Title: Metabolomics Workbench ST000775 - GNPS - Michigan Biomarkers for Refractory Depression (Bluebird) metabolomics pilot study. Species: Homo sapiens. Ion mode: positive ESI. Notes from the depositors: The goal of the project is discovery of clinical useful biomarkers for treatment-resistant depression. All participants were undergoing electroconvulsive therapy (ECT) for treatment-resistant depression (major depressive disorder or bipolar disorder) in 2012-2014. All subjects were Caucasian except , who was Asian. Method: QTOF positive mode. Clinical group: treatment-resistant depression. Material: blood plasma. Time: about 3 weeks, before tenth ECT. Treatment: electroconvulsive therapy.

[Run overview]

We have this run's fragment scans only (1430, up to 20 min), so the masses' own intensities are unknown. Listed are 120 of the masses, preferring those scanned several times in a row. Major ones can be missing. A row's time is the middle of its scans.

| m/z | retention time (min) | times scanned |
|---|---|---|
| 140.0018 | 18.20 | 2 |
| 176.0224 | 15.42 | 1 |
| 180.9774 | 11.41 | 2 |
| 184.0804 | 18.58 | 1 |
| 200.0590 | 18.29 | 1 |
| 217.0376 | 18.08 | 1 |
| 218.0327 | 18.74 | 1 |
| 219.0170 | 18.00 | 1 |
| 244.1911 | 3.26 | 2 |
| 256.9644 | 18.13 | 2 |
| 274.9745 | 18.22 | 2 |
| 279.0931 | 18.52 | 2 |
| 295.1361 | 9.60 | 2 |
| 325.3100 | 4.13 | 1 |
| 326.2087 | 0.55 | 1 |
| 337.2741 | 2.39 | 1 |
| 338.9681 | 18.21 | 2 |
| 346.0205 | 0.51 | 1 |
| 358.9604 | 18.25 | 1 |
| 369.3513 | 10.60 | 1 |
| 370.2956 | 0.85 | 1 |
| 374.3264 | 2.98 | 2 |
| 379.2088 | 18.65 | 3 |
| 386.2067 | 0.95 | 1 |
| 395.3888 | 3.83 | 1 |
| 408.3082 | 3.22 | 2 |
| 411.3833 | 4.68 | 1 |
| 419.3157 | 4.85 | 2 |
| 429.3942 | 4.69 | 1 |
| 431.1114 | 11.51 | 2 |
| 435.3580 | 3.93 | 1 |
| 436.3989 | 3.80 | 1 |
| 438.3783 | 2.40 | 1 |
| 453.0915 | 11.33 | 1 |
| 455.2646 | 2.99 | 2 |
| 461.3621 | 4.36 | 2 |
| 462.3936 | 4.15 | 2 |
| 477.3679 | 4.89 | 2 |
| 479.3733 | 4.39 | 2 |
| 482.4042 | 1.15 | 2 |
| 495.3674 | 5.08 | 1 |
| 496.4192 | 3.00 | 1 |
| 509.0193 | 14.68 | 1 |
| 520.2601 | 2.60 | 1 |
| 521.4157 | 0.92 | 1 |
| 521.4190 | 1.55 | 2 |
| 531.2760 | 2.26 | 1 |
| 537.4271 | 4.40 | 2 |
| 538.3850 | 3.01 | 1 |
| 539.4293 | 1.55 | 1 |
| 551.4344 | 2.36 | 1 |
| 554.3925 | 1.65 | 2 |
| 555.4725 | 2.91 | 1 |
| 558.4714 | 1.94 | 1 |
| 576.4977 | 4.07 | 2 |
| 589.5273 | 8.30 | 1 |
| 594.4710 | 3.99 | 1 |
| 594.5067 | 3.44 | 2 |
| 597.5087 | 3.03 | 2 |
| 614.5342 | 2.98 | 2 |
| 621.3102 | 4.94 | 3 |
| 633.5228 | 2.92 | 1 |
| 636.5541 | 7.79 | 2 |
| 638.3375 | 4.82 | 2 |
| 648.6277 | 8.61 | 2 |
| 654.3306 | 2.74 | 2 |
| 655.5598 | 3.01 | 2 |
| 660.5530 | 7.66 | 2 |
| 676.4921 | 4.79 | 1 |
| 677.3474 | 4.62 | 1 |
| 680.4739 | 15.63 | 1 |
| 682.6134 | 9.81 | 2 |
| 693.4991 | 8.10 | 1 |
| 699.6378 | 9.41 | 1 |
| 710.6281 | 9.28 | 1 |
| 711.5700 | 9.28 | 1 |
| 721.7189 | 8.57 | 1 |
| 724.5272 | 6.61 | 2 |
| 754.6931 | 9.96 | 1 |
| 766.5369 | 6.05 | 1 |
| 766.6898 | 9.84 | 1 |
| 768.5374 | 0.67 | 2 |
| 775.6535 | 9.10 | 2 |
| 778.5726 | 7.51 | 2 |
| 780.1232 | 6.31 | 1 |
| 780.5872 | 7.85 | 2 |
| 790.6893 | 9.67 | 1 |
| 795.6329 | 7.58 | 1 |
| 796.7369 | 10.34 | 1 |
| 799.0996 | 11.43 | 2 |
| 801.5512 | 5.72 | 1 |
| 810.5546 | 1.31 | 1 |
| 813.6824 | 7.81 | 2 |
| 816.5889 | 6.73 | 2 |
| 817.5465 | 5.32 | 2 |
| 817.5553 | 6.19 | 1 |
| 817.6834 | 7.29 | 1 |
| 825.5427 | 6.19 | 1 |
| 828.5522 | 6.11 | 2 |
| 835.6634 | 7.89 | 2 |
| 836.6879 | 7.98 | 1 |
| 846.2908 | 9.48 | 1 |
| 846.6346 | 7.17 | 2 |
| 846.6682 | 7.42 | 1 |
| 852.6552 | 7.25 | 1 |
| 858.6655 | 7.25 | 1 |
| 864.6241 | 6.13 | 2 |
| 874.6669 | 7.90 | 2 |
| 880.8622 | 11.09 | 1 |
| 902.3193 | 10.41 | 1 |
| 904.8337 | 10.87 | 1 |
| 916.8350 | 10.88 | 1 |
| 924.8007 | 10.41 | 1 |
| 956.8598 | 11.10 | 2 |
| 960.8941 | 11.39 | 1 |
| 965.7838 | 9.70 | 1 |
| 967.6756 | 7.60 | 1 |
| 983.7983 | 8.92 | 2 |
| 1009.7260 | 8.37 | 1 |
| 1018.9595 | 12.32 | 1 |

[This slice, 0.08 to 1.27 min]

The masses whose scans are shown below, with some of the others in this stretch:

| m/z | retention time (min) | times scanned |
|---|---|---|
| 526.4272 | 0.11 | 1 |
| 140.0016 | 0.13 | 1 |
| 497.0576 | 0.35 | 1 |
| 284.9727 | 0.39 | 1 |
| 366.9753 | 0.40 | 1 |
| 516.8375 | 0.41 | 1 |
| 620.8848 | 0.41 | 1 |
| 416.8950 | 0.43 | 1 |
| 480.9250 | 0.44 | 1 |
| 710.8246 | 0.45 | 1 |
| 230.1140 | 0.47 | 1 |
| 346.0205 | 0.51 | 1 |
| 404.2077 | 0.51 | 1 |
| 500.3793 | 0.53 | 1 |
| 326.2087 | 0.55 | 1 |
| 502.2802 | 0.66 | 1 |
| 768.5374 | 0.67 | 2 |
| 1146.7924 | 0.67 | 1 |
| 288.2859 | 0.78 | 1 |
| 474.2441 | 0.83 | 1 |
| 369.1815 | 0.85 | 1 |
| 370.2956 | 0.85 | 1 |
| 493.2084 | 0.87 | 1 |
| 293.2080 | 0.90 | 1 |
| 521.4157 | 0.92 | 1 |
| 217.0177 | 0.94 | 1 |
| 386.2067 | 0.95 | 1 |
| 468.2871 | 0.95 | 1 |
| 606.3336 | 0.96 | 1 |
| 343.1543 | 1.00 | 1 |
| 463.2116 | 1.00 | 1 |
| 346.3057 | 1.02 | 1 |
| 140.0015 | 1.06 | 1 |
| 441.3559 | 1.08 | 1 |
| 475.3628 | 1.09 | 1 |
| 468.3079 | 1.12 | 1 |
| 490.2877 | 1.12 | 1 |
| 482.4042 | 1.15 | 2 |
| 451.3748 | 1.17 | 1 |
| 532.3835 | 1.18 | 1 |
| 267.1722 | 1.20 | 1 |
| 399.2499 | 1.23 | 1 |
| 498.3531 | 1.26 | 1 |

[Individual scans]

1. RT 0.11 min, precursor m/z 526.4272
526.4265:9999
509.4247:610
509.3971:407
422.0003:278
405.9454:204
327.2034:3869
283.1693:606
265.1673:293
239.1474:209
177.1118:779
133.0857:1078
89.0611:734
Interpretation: The ion is best explained as C34H56NO3+.
Fragment ions:
  283.1693 C19H23O2+
  509.3971 C34H53O3+ loss of NH3
  509.4247 C34H55NO2+•
  526.4265 C34H56NO3+ (precursor)

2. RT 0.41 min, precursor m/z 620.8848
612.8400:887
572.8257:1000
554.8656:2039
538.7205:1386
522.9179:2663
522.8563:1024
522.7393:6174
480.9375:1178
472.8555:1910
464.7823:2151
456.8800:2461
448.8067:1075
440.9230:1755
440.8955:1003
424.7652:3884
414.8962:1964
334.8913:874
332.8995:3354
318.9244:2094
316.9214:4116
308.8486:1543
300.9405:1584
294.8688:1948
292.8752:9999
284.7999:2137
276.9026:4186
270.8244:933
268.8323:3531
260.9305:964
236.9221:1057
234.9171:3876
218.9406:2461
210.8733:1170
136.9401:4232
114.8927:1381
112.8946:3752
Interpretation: Reads as inorganic or metal-containing ion. (p = 0.80)

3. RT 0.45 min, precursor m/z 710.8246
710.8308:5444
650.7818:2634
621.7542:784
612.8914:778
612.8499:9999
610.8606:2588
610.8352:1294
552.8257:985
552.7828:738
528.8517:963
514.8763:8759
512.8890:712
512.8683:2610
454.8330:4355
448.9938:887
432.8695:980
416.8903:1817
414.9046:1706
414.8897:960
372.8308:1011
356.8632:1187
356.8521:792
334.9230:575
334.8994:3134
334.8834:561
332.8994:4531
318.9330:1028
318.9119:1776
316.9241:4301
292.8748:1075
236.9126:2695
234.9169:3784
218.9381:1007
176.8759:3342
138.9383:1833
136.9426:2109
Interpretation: Reads as salt cluster ion (C9H13O20PNa7K2+). (p = 0.53)

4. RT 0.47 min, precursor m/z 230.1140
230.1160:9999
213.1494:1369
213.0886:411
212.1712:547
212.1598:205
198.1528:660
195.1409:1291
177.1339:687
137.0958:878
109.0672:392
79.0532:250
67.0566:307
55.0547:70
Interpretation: Precursor loses NH3 to 213.0886. Fragments with one fitting formula: 55.0547 C4H7+.

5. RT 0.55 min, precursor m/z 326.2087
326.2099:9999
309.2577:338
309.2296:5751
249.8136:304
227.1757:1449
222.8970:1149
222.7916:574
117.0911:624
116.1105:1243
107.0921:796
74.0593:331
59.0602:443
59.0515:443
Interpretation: Ion formula probably C19H29NNaO2+.

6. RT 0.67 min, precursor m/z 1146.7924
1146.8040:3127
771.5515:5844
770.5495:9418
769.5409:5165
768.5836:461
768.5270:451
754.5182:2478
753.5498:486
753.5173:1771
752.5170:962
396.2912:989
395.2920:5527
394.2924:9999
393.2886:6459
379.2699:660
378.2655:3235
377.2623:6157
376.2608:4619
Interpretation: Ion formula probably C65H113NO13P+. (p = 0.60).
Fragment ions:
  376.2608 C19H39NO4P+
  378.2655 C22H36NO4+
  395.2920 C20H44O5P+
  769.5409 C43H78O9P+
  1146.8040 C65H113NO13P+ (precursor)

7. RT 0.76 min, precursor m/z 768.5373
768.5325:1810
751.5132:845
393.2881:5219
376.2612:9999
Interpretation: Ion formula probably C42H70N7O6+. Another ion of the same compound would help confirm this. (p = 0.72).
Fragment ions:
  376.2612 C21H34N3O3+
  393.2881 C21H37N4O3+
  751.5132 C42H67N6O6+ loss of NH3
  768.5325 C42H70N7O6+ (precursor)

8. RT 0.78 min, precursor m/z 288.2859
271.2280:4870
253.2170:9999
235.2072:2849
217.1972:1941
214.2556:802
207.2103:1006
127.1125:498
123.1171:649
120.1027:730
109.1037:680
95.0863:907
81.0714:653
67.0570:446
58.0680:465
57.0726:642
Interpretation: Not annotated.

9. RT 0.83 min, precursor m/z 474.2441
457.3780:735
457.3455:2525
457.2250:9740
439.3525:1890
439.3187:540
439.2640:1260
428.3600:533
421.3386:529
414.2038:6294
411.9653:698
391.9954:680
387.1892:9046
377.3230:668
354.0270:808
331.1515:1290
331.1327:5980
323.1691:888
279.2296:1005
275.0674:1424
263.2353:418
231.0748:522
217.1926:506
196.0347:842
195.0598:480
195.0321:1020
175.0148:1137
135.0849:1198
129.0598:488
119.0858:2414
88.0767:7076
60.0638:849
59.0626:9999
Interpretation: Fragments with one fitting formula: 119.0858 C9H11+, 88.0767 C4H10NO+.

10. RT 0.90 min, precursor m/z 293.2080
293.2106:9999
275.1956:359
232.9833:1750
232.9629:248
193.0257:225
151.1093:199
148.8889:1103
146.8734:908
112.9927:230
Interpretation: The ion is C16H30NaO3+. Another ion of the same compound would help confirm this.

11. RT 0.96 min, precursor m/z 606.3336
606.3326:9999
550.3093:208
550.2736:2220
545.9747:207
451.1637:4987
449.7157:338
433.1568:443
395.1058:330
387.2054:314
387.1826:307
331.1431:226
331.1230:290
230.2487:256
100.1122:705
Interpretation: Precursor loses C4H8 to 550.2736. Fragments with one fitting formula: 100.1122 C6H14N+.

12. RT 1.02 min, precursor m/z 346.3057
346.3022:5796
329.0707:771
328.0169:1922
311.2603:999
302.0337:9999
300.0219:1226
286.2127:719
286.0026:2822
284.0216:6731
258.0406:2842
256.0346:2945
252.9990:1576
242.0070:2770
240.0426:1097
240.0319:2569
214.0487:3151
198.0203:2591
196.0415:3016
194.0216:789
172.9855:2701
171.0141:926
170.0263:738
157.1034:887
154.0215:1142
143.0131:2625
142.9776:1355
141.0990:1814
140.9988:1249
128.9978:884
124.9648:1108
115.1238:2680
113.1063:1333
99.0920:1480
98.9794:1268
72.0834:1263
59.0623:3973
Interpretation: Fragments with one fitting formula: 115.1238 C6H15N2+, 99.0920 C5H11N2+.

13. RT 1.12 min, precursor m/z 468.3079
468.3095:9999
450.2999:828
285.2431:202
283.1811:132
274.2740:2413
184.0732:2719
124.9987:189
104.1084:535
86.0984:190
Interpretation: Lipid: LPC 14:0 (C22H46NO7P, [M+H]+).
Fragment ions:
  104.1084 C5H14NO+
  184.0732 C5H15NO4P+
  274.2740 C16H36NO2+
  285.2431 C17H33O3+
  450.2999 C22H45NO6P+ loss of H2O
  468.3095 C22H47NO7P+ (precursor)

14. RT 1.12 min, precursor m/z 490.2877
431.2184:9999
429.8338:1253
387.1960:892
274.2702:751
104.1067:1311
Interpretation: Appears at about the same time as scan 13, and together they fit one molecule, C22H46NO7P, as [M+H]+ there and [M+Na]+ here. From this scan alone: Precursor loses C3H9N to 431.2184. Fragments with one fitting formula: 104.1067 C5H14NO+.

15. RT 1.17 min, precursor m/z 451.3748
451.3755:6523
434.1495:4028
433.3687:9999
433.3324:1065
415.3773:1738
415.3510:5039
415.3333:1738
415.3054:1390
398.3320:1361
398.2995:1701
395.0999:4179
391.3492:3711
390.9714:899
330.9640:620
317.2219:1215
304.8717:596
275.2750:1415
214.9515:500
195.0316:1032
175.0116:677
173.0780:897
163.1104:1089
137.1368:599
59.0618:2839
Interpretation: Precursor loses H2O to 433.3687. Fragments with one fitting formula: 59.0618 C2H7N2+.

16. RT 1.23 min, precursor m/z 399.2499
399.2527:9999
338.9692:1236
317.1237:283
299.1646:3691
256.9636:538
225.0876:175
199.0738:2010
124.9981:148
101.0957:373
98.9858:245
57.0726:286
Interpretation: C18H39O7P, seen as [M+H]+; assigned to Tri(butoxyethyl)phosphate, CCCCOCCOP(=O)(OCCOCCCC)OCCOCCCC. (p = 0.95). Class: Organic phosphoric acids and derivatives.
Fragment ions:
  101.0957 C6H13O+ from *CCOCCCC
  199.0738 C6H16O5P+
  299.1646 C12H28O6P+ from *OP(=O)(OCCOCCCC)OCCOCCCC
  399.2527 C18H40O7P+ (precursor)
Candidates for C18H39O7P [M+H]+, with the chance of each:
  Tri(butoxyethyl)phosphate, CCCCOCCOP(=O)(OCCOCCCC)OCCOCCCC: 95%
  not listed: 5%

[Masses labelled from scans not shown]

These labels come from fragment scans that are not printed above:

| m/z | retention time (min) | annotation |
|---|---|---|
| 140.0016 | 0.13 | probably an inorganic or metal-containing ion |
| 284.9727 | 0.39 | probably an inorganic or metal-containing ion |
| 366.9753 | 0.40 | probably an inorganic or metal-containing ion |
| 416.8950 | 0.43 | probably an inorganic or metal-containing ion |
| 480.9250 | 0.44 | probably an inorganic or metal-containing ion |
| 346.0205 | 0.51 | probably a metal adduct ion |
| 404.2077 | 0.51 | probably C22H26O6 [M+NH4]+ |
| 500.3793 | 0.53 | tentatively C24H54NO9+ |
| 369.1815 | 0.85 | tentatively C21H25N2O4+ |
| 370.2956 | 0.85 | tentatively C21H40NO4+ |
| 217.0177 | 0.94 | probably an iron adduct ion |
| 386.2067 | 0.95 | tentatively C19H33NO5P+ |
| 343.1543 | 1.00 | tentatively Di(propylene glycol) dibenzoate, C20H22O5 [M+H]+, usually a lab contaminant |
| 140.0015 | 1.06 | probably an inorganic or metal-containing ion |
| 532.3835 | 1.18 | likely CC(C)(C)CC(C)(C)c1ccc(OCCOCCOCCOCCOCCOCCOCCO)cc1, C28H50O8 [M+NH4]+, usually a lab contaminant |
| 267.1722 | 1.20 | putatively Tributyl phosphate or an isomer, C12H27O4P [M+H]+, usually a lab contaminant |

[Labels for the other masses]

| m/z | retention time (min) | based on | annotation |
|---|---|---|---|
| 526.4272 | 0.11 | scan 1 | C34H56NO3+ |
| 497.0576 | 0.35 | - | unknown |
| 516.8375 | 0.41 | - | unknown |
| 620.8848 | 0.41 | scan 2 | probably an inorganic or metal-containing ion |
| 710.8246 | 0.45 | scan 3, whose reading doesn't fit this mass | unknown |
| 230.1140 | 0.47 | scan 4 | unknown |
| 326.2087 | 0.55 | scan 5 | tentatively C19H29NNaO2+ |
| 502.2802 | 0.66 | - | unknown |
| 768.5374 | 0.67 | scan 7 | tentatively C42H70N7O6+ |
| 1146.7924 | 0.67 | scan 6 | tentatively C65H113NO13P+ |
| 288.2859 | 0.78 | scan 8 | unknown |
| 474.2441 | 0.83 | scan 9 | unknown |
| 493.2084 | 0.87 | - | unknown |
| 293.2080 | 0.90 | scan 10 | probably C16H30NaO3+ |
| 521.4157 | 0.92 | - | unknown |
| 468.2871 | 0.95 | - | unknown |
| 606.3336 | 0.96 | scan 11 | unknown |
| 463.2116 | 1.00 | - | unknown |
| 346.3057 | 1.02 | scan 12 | unknown |
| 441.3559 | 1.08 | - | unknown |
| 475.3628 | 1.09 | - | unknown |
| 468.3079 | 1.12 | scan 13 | LPC 14:0, C22H46NO7P [M+H]+ |
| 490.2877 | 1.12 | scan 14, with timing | probably [M+Na]+ of the molecule that gives 468.3079 (LPC 14:0) |
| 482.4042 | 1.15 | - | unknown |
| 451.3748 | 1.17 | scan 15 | unknown |
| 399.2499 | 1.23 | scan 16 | Tri(butoxyethyl)phosphate, C18H39O7P [M+H]+, usually a lab contaminant |
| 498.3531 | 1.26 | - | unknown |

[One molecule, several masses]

- At 1.12 min, 2 masses probably come from one molecule, LPC 14:0 (C22H46NO7P): 468.3079 [M+H]+ and 490.2877 [M+Na]+.